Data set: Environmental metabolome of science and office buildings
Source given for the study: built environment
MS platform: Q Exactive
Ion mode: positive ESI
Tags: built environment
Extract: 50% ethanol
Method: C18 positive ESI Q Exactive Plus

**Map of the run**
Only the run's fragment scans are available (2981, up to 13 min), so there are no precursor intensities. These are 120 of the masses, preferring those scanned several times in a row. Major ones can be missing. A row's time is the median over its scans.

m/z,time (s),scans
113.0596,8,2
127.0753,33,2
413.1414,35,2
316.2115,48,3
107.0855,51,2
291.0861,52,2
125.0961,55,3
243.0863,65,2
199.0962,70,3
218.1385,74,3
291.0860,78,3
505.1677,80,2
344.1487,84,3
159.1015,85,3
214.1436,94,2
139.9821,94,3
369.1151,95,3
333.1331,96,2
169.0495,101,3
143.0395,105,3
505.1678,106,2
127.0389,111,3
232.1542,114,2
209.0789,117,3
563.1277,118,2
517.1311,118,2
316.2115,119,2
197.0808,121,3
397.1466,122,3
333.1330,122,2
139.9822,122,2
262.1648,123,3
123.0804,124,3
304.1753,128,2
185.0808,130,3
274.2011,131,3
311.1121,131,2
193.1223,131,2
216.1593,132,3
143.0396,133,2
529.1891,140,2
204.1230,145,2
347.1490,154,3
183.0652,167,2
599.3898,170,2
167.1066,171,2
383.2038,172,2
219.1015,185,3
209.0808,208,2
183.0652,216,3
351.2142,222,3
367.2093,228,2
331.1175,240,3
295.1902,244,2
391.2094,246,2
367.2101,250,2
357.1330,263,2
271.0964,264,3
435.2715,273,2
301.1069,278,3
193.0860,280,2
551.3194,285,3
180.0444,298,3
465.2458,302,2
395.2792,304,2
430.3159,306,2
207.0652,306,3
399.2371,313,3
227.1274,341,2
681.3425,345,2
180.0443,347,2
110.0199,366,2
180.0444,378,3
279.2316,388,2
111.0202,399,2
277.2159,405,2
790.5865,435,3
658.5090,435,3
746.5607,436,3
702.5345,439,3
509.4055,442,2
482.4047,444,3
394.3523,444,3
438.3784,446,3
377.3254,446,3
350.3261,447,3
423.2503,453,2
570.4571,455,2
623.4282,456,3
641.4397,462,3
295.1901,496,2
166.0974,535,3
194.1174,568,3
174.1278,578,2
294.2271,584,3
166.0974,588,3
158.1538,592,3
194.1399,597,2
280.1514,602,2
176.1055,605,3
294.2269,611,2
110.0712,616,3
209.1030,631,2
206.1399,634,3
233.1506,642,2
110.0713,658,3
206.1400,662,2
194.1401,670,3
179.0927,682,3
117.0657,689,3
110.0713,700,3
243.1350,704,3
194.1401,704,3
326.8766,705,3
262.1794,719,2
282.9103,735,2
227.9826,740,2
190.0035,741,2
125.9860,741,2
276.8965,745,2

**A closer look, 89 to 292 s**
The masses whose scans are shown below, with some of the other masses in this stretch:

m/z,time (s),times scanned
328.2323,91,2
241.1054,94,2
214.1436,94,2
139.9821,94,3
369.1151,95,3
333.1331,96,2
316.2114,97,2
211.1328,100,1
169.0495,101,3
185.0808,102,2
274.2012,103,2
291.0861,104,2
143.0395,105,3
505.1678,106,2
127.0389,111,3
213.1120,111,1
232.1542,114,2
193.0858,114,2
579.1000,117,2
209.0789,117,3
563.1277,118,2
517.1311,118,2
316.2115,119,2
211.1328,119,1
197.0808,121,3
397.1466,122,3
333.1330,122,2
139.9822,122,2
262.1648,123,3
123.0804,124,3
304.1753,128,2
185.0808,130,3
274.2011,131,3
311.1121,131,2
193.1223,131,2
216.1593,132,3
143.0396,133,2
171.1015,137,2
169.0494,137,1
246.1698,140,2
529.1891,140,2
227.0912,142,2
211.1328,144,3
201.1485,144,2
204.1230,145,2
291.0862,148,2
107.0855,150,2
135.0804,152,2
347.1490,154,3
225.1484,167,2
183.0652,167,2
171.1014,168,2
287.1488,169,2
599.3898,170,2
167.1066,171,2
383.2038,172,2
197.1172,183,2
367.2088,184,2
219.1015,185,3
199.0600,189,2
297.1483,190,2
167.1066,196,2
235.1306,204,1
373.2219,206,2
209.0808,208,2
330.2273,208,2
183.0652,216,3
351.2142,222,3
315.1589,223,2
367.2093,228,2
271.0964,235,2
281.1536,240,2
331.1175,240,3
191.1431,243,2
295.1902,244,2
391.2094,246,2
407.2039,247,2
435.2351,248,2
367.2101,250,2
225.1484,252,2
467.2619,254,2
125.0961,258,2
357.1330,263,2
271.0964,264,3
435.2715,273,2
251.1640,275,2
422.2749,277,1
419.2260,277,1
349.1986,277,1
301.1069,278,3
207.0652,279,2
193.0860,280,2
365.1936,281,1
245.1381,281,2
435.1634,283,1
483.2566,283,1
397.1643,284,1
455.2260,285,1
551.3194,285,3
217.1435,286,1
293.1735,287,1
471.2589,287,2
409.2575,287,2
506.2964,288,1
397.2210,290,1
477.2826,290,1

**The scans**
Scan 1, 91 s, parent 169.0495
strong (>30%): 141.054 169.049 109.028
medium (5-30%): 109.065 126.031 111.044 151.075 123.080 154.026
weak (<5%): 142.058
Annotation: Likely formula C8H8O4 ([M+H]+, ion C8H9O4+). Confidence 0.82.
Annotated peaks: 169.049 C8H9O4+ precursor; 141.054 C7H9O3+; 126.031 C6H6O3+•; 111.044 C6H7O2+; 109.028 C6H5O2+

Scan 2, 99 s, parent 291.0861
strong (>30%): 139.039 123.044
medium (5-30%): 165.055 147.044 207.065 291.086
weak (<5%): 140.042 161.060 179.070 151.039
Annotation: Neutral formula C15H14O6 ([M+H]+); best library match epicatechin, SMILES Oc1cc(O)c2c(c1)OC(c1ccc(O)c(O)c1)C(O)C2. Alternative with the same formula: 3`,4,4`,5,7-Pentahydroxyflavan (Oc1cc(O)c2c(c1)OC(c1ccc(O)c(O)c1)CC2O). Belongs to Flavonoids.
Annotated peaks: 291.086 C15H15O6+ precursor; 207.065 C11H11O4+; 179.070 C10H11O3+; 165.055 C9H9O3+; 161.060 C10H9O2+; 151.039 C8H7O3+; 147.044 C9H7O2+; 139.039 C7H7O3+; 123.044 C7H7O2+

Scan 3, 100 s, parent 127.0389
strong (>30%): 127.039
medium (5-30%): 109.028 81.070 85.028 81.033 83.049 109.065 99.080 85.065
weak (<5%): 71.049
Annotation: Composition C6H7O3+; not identified further. Confidence 1.00.
Annotated peaks: 127.039 C6H7O3+ precursor; 109.028 C6H5O2+; 85.028 C4H5O2+; 83.049 C5H7O+; 81.033 C5H5O+; 71.049 C4H7O+

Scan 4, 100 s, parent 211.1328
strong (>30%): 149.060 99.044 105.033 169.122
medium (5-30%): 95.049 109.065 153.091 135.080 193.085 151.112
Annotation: Composition C12H19O3+; not identified further. Confidence 1.00.
Annotated peaks: 169.122 C10H17O2+; 153.091 C9H13O2+; 151.112 C10H15O+; 149.060 C9H9O2+; 135.080 C9H11O+; 109.065 C7H9O+; 105.033 C7H5O+; 99.044 C5H7O2+; 95.049 C6H7O+

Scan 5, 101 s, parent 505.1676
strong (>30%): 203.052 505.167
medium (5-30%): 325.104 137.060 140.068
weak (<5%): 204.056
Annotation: C23H30O11, [M+Na]+: Hovetrichoside A or an isomer (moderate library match). COc1cc(C(CO)C(OC2OC(CO)C(O)C(O)C2O)c2ccc(O)c(OC)c2)ccc1O. (Stilbenes).
Annotated peaks: 505.167 C23H30NaO11+ precursor; 325.104 C17H18NaO5+; 203.052 C6H12NaO6+; 137.060 C8H9O2+

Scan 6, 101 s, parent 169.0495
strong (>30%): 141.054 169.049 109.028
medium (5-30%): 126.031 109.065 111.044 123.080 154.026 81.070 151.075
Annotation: Likely formula C8H8O4 ([M+H]+, ion C8H9O4+). Confidence 0.82.
Annotated peaks: 169.049 C8H9O4+ precursor; 141.054 C7H9O3+; 126.031 C6H6O3+•; 111.044 C6H7O2+; 109.028 C6H5O2+; 81.070 C6H9+

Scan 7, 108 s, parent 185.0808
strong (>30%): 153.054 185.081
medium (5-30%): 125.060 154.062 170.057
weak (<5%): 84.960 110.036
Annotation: Level 2: 3,4,5-Trimethoxyphenol | C9H12O4 | [M+H]+ | c1c(O)cc(OC)c(OC)c1OC. Class: Benzenoids > Phenols.
Annotated peaks: 185.081 C9H13O4+ precursor; 154.062 C8H10O3+•; 153.054 C8H9O3+; 125.060 C7H9O2+

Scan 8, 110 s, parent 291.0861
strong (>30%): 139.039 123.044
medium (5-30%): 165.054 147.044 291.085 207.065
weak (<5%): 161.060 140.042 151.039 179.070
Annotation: C15H14O6, seen as [M+H]+. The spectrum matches epicatechin, Oc1cc(O)c2c(c1)OC(c1ccc(O)c(O)c1)C(O)C2 (MSI level 2). Could also be 3`,4,4`,5,7-Pentahydroxyflavan (Oc1cc(O)c2c(c1)OC(c1ccc(O)c(O)c1)CC2O). Belongs to Flavonoids.
Annotated peaks: 291.085 C15H15O6+ precursor; 207.065 C11H11O4+; 179.070 C10H11O3+; 165.054 C9H9O3+; 161.060 C10H9O2+; 151.039 C8H7O3+; 147.044 C9H7O2+; 139.039 C7H7O3+; 123.044 C7H7O2+

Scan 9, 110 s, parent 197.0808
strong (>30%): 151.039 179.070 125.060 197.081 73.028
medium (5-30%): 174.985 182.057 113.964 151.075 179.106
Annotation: Composition C10H13O4+; not identified further. Confidence 1.00. Class: Organooxygen compounds.
Annotated peaks: 197.081 C10H13O4+ precursor; 182.057 C9H10O4+•; 179.070 C10H11O3+; 151.075 C9H11O2+; 151.039 C8H7O3+; 125.060 C7H9O2+; 73.028 C3H5O2+

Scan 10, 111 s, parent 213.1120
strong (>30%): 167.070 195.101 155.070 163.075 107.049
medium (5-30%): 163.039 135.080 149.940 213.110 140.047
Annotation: Likely formula C11H16O4 ([M+H]+, ion C11H17O4+). Confidence 0.99.
Annotated peaks: 213.110 C11H17O4+ precursor; 195.101 C11H15O3+; 167.070 C9H11O3+; 163.075 C10H11O2+; 155.070 C8H11O3+; 140.047 C7H8O3+•; 135.080 C9H11O+; 107.049 C7H7O+

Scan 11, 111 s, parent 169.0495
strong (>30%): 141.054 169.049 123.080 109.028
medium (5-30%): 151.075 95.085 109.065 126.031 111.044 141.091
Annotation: Likely formula C8H8O4 ([M+H]+, ion C8H9O4+). Confidence 0.98.
Annotated peaks: 169.049 C8H9O4+ precursor; 141.054 C7H9O3+; 126.031 C6H6O3+•; 111.044 C6H7O2+; 109.028 C6H5O2+
Chance of each structure for C8H8O4 [M+H]+: 2,6-Dimethoxyquinone, COC1=CC(=O)C=C(OC)C1=O (0.18); 2,5-Dimethoxy-1,4-benzoquinone, COC1=CC(=O)C(OC)=CC1=O (0.14); 4,5-dimethoxycyclohexa-3,5-diene-1,2-dione, COC1=CC(=O)C(=O)C=C1OC (0.05); 3,5-dimethoxycyclohexa-3,5-diene-1,2-dione, COC1=CC(=O)C(=O)C(OC)=C1 (0.04); something else (0.59)

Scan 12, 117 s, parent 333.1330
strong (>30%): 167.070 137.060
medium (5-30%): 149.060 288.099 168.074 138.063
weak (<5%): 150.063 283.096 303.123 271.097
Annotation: Level 3: related to the [M+H]+ ion of Epiafzelechin Trimethyl Ether, COc1ccc(C2Oc3cc(OC)cc(OC)c3CC2O)cc1, with +O (+15.9949 Da). 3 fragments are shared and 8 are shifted. That gives C18H20O6 ([M+H]+). The link is tentative.
Annotated peaks: 167.070 C9H11O3+; 137.060 C8H9O2+

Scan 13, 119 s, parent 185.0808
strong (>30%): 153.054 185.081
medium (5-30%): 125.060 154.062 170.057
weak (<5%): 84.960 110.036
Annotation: 3,4,5-Trimethoxyphenol, C9H12O4, [M+H]+, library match (level 2). SMILES COc1cc(O)cc(OC)c1OC A positional isomer or stereoisomer could give the same spectrum. Class: Benzenoids > Phenols.
Annotated peaks: 185.081 C9H13O4+ precursor; 154.062 C8H10O3+•; 153.054 C8H9O3+; 125.060 C7H9O2+

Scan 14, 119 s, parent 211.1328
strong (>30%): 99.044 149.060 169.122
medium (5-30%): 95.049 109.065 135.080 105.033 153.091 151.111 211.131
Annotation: Composition C12H19O3+; not identified further. Confidence 1.00.
Annotated peaks: 211.131 C12H19O3+ precursor; 169.122 C10H17O2+; 153.091 C9H13O2+; 151.111 C10H15O+; 149.060 C9H9O2+; 135.080 C9H11O+; 109.065 C7H9O+; 105.033 C7H5O+; 99.044 C5H7O2+; 95.049 C6H7O+

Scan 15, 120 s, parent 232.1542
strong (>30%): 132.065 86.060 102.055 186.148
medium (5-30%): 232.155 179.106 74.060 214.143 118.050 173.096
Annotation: Composition C11H22NO4+; not identified further. Confidence 0.99.
Annotated peaks: 232.155 C11H22NO4+ precursor; 214.143 C11H20NO3+; 186.148 C10H20NO2+; 179.106 C11H15O2+; 132.065 C5H10NO3+; 118.050 C4H8NO3+; 102.055 C4H8NO2+; 86.060 C4H8NO+; 74.060 C3H8NO+

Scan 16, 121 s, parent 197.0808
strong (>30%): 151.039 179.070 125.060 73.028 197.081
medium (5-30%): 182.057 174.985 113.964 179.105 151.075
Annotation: Composition C10H13O4+; not identified further. Confidence 1.00. Class: Organooxygen compounds.
Annotated peaks: 197.081 C10H13O4+ precursor; 182.057 C9H10O4+•; 179.070 C10H11O3+; 151.075 C9H11O2+; 151.039 C8H7O3+; 125.060 C7H9O2+; 73.028 C3H5O2+

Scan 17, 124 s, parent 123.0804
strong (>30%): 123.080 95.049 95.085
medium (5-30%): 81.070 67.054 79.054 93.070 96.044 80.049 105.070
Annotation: Composition C8H11O+; not identified further. Confidence 1.00.
Annotated peaks: 123.080 C8H11O+ precursor; 105.070 C8H9+; 95.085 C7H11+; 95.049 C6H7O+; 93.070 C7H9+; 81.070 C6H9+; 79.054 C6H7+; 67.054 C5H7+

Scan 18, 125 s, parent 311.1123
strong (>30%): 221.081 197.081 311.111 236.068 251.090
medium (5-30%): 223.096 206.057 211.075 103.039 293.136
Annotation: Composition C15H19O7+; not identified further. Confidence 0.99.
Annotated peaks: 311.111 C15H19O7+ precursor; 251.090 C13H15O5+; 236.068 C12H12O5+•; 223.096 C12H15O4+; 221.081 C12H13O4+; 211.075 C14H11O2+; 206.057 C11H10O4+•; 197.081 C10H13O4+; 103.039 C4H7O3+

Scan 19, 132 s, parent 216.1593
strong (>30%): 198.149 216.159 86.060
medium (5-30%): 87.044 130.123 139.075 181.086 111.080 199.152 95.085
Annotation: Likely formula C11H21NO3 ([M+H]+, ion C11H22NO3+). Confidence 0.95.
Annotated peaks: 216.159 C11H22NO3+ precursor; 198.149 C11H20NO2+; 139.075 C8H11O2+; 130.123 C7H16NO+; 111.080 C7H11O+; 95.085 C7H11+; 87.044 C4H7O2+; 86.060 C4H8NO+

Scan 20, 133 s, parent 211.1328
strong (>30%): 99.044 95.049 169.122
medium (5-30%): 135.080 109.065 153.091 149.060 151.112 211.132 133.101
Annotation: Composition C12H19O3+; not identified further. Confidence 1.00.
Annotated peaks: 211.132 C12H19O3+ precursor; 169.122 C10H17O2+; 153.091 C9H13O2+; 151.112 C10H15O+; 149.060 C9H9O2+; 135.080 C9H11O+; 133.101 C10H13+; 109.065 C7H9O+; 99.044 C5H7O2+; 95.049 C6H7O+

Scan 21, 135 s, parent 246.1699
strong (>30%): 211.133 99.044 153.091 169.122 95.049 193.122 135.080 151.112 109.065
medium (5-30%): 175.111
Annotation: Composition C12H24NO4+; not identified further. Confidence 1.00.
Annotated peaks: 211.133 C12H19O3+; 193.122 C12H17O2+; 175.111 C12H15O+; 169.122 C10H17O2+; 153.091 C9H13O2+; 151.112 C10H15O+; 135.080 C9H11O+; 109.065 C7H9O+; 99.044 C5H7O2+; 95.049 C6H7O+

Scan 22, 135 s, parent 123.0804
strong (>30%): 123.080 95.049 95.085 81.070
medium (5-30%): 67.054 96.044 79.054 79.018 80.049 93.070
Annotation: Composition C8H11O+; not identified further. Confidence 1.00.
Annotated peaks: 123.080 C8H11O+ precursor; 95.085 C7H11+; 95.049 C6H7O+; 93.070 C7H9+; 81.070 C6H9+; 79.054 C6H7+; 79.018 C5H3O+; 67.054 C5H7+

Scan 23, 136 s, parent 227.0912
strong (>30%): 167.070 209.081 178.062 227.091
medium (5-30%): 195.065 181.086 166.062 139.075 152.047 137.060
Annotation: Composition C11H15O5+; not identified further. Confidence 1.00.
Annotated peaks: 227.091 C11H15O5+ precursor; 209.081 C11H13O4+; 195.065 C10H11O4+; 181.086 C10H13O3+; 178.062 C10H10O3+•; 167.070 C9H11O3+; 166.062 C9H10O3+•; 139.075 C8H11O2+; 137.060 C8H9O2+

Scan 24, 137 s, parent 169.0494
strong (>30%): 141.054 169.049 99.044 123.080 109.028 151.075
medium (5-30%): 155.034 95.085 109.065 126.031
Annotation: Likely formula C8H8O4 ([M+H]+, ion C8H9O4+). Confidence 0.96.
Annotated peaks: 169.049 C8H9O4+ precursor; 155.034 C7H7O4+; 141.054 C7H9O3+; 126.031 C6H6O3+•; 109.028 C6H5O2+; 99.044 C5H7O2+
Chance of each structure for C8H8O4 [M+H]+: 2,6-Dimethoxyquinone, COC1=CC(=O)C=C(OC)C1=O (0.18); 2,5-Dimethoxy-1,4-benzoquinone, COC1=CC(=O)C(OC)=CC1=O (0.14); 4,5-dimethoxycyclohexa-3,5-diene-1,2-dione, COC1=CC(=O)C(=O)C=C1OC (0.05); 3,5-dimethoxycyclohexa-3,5-diene-1,2-dione, COC1=CC(=O)C(=O)C(OC)=C1 (0.04); something else (0.59)

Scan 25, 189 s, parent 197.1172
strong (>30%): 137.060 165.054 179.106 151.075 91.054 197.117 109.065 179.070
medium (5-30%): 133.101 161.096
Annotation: Likely formula C11H16O3 ([M+H]+, ion C11H17O3+). Confidence 0.73.
Annotated peaks: 197.117 C11H17O3+ precursor; 179.106 C11H15O2+; 161.096 C11H13O+; 151.075 C9H11O2+; 137.060 C8H9O2+; 133.101 C10H13+; 109.065 C7H9O+; 91.054 C7H7+

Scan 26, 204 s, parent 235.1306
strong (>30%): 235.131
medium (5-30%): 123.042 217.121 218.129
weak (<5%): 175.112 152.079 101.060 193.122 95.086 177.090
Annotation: Ion formula probably C12H20NaO3+. Possibly formed in the source. Confidence 0.86.
Annotated peaks: 235.131 C12H20NaO3+ precursor; 193.122 C12H17O2+; 175.112 C12H15O+; 123.042 C5H8NaO2+; 101.060 C5H9O2+; 95.086 C7H11+

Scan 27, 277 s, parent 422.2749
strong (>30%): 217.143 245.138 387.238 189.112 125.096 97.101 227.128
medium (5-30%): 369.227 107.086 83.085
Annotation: Ion formula probably C20H40NO8+.
Annotated peaks: 387.238 C20H35O7+; 369.227 C20H33O6+; 245.138 C12H21O5+; 227.128 C12H19O4+; 217.143 C11H21O4+; 189.112 C9H17O4+; 107.086 C8H11+; 97.101 C7H13+; 83.085 C6H11+

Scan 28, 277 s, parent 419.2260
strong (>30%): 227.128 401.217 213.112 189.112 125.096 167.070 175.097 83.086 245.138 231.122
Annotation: Ion formula probably C20H35O9+.
Annotated peaks: 401.217 C20H33O8+; 245.138 C12H21O5+; 231.122 C11H19O5+; 227.128 C12H19O4+; 213.112 C11H17O4+; 189.112 C9H17O4+; 175.097 C8H15O4+; 167.070 C9H11O3+; 83.086 C6H11+

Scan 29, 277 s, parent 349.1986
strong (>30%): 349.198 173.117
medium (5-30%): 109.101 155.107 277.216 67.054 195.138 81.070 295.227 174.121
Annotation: Ion formula probably C18H30NaO5+. Confidence 0.67.
Annotated peaks: 349.198 C18H30NaO5+ precursor; 195.138 C12H19O2+; 173.117 C9H17O3+; 155.107 C9H15O2+; 109.101 C8H13+; 81.070 C6H9+; 67.054 C5H7+

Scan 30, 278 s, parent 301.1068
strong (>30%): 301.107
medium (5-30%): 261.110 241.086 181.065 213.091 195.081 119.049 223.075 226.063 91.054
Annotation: Likely formula C17H16O5 ([M+H]+, ion C17H17O5+). Confidence 0.96.
Annotated peaks: 301.107 C17H17O5+ precursor; 241.086 C15H13O3+; 226.063 C14H10O3+•; 223.075 C15H11O2+; 213.091 C14H13O2+; 195.081 C14H11O+; 181.065 C13H9O+; 119.049 C8H7O+; 91.054 C7H7+

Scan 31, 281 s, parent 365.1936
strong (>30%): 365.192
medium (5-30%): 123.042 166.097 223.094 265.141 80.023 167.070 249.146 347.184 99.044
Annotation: Ion formula probably C18H30NaO6+. This scan alone may not settle the call. Confidence 0.81.
Annotated peaks: 365.192 C18H30NaO6+ precursor; 265.141 C13H22NaO4+; 249.146 C13H22NaO3+; 223.094 C10H16NaO4+; 167.070 C9H11O3+; 123.042 C5H8NaO2+; 99.044 C5H7O2+

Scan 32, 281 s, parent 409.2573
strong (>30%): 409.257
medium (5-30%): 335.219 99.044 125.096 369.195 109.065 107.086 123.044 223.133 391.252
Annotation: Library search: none. No formula scored well. Fragments with one fitting formula: 123.044 C7H7O2+, 109.065 C7H9O+, 107.086 C8H11+, 99.044 C5H7O2+.

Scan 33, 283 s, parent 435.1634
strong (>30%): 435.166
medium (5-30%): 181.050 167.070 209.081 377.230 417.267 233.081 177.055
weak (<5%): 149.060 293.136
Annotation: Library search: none. Formula candidates: C20H28NaO9+ 0.17. Fragments with one fitting formula: 167.070 C9H11O3+.

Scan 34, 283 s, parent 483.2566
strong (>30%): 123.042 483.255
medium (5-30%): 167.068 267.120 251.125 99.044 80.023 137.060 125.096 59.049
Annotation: Ion formula probably C23H40NaO9+. Confidence 0.59.
Annotated peaks: 483.255 C23H40NaO9+ precursor; 267.120 C12H20NaO5+; 251.125 C12H20NaO4+; 167.068 C7H12NaO3+; 137.060 C8H9O2+; 123.042 C5H8NaO2+; 99.044 C5H7O2+; 59.049 C3H7O+

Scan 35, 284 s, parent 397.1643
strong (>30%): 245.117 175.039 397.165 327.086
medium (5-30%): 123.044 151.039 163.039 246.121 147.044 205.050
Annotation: Ion formula probably C23H25O6+. Confidence 0.68.
Annotated peaks: 397.165 C23H25O6+ precursor; 327.086 C18H15O6+; 245.117 C15H17O3+; 205.050 C11H9O4+; 175.039 C10H7O3+; 163.039 C9H7O3+; 151.039 C8H7O3+; 147.044 C9H7O2+; 123.044 C7H7O2+

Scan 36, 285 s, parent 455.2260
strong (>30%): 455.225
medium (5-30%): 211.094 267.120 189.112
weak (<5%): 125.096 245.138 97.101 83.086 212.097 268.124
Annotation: Ion formula probably C21H36NaO9+.
Annotated peaks: 455.225 C21H36NaO9+ precursor; 267.120 C12H20NaO5+; 245.138 C12H21O5+; 211.094 C9H16NaO4+; 189.112 C9H17O4+; 97.101 C7H13+; 83.086 C6H11+

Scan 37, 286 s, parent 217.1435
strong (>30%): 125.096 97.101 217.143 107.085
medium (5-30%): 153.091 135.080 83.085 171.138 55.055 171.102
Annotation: Tentatively azelaic acid monoethyl ester, CCOC(=O)CCCCCCCC(=O)O (C11H20O4, [M+H]+). Confidence 0.55.
Annotated peaks: 217.143 C11H21O4+ precursor; 171.138 C10H19O2+; 171.102 C9H15O3+; 153.091 C9H13O2+; 135.080 C9H11O+; 107.085 C8H11+; 97.101 C7H13+; 83.085 C6H11+; 55.055 C4H7+
Chance of each structure for C11H20O4 [M+H]+: azelaic acid monoethyl ester, CCOC(=O)CCCCCCCC(=O)O (0.55); Undecanedioic acid, O=C(O)CCCCCCCCCC(=O)O (0.03); something else (0.42)

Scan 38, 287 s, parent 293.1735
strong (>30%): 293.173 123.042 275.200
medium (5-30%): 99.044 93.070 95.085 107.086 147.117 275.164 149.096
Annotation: Ion formula probably C17H25O4+. This scan alone may not settle the call. Confidence 0.80.
Annotated peaks: 293.173 C17H25O4+ precursor; 275.164 C17H23O3+; 149.096 C10H13O+; 147.117 C11H15+; 107.086 C8H11+; 99.044 C5H7O2+; 95.085 C7H11+; 93.070 C7H9+

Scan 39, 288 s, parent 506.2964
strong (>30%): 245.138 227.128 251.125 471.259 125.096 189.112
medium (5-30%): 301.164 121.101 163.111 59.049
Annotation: Ion formula probably C24H44NO10+. This scan alone may not settle the call. Confidence 0.86.
Annotated peaks: 471.259 C24H39O9+; 301.164 C15H25O6+; 245.138 C12H21O5+; 227.128 C12H19O4+; 189.112 C9H17O4+; 163.111 C11H15O+; 59.049 C3H7O+

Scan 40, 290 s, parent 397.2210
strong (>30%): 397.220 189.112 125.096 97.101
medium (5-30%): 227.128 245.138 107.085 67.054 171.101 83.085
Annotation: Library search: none. Formula candidates: C21H33O7+ 0.83. Under C21H33O7+: fragment formulas: 245.138 C12H21O5+, 227.128 C12H19O4+, 189.112 C9H17O4+, 171.101 C9H15O3+, 107.085 C8H11+, 97.101 C7H13+, 83.085 C6H11+, 67.054 C5H7+.

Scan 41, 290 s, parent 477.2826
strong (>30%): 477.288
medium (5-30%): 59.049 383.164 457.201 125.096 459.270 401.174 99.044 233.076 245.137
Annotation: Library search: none. No formula scored well. Fragments with one fitting formula: 99.044 C5H7O2+, 59.049 C3H7O+.

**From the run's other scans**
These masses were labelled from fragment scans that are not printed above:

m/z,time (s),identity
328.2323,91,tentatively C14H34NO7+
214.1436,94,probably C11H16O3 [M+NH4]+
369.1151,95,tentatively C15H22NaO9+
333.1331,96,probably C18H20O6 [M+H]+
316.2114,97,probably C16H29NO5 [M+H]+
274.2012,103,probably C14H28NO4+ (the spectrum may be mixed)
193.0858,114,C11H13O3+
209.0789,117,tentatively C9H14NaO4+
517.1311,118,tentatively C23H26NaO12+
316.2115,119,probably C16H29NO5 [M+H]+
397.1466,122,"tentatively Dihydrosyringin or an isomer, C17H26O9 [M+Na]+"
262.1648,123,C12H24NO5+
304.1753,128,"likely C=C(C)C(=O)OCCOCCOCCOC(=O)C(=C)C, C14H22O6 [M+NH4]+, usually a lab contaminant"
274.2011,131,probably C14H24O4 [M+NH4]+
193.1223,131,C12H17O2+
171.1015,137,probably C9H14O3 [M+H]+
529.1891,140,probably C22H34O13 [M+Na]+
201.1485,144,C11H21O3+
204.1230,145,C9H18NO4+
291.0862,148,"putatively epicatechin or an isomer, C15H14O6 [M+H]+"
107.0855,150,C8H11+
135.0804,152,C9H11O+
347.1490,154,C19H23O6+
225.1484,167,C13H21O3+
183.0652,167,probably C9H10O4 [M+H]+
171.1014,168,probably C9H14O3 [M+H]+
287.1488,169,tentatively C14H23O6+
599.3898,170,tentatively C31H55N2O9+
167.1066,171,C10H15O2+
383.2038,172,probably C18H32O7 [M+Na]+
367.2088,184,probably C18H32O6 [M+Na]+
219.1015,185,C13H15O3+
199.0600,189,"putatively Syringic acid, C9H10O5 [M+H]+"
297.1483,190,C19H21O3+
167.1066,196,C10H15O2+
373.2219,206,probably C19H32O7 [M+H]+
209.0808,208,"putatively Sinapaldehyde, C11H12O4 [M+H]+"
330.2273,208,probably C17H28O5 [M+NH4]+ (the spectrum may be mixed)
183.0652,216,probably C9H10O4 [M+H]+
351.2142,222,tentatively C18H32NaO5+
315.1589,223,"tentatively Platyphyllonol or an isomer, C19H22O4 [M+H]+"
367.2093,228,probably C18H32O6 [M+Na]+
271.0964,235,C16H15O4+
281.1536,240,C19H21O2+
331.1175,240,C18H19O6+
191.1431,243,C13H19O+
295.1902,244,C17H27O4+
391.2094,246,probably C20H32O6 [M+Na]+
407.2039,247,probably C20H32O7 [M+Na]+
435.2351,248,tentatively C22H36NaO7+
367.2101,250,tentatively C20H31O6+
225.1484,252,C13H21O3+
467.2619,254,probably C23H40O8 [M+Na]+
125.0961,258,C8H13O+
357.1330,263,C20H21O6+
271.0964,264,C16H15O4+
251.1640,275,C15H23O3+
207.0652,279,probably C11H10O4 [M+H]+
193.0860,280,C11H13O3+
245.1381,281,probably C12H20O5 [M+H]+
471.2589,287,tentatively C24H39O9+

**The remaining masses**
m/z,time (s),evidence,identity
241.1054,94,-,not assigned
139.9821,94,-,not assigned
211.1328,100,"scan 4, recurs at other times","C12H19O3+ (perhaps background, or a peak's tail)"
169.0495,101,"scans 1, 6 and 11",probably C8H8O4 [M+H]+
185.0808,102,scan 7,"putatively 3,4,5-Trimethoxyphenol, C9H12O4 [M+H]+"
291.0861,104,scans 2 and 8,"putatively epicatechin or an isomer, C15H14O6 [M+H]+"
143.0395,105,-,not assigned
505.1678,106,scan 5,"tentatively Hovetrichoside A or an isomer, C23H30O11 [M+Na]+"
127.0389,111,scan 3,C6H7O3+
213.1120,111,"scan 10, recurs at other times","probably C11H16O4 [M+H]+ (perhaps background, or a peak's tail)"
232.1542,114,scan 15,C11H22NO4+
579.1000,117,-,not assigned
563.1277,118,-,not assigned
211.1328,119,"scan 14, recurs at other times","C12H19O3+ (perhaps background, or a peak's tail)"
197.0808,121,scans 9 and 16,C10H13O4+
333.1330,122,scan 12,probably C18H20O6 [M+H]+
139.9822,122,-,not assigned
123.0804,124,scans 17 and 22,C8H11O+
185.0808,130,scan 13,"putatively 3,4,5-Trimethoxyphenol, C9H12O4 [M+H]+"
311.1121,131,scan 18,C15H19O7+
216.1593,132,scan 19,probably C11H21NO3 [M+H]+
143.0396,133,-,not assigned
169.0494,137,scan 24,probably C8H8O4 [M+H]+
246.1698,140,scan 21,C12H24NO4+
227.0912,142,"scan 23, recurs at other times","C11H15O5+ (perhaps background, or a peak's tail)"
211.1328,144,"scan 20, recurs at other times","C12H19O3+ (perhaps background, or a peak's tail)"
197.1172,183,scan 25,probably C11H16O3 [M+H]+
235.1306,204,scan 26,tentatively C12H20NaO3+
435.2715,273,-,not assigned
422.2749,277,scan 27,tentatively C20H40NO8+
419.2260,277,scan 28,tentatively C20H35O9+
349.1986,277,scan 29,tentatively C18H30NaO5+
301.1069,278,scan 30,probably C17H16O5 [M+H]+
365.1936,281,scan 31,tentatively C18H30NaO6+
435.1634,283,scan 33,not assigned
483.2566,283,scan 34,tentatively C23H40NaO9+
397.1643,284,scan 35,tentatively C23H25O6+
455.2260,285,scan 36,tentatively C21H36NaO9+
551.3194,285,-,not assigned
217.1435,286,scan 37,"tentatively azelaic acid monoethyl ester, C11H20O4 [M+H]+"
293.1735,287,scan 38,tentatively C17H25O4+
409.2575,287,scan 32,not assigned
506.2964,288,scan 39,tentatively C24H44NO10+
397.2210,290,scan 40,not assigned
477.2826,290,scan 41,not assigned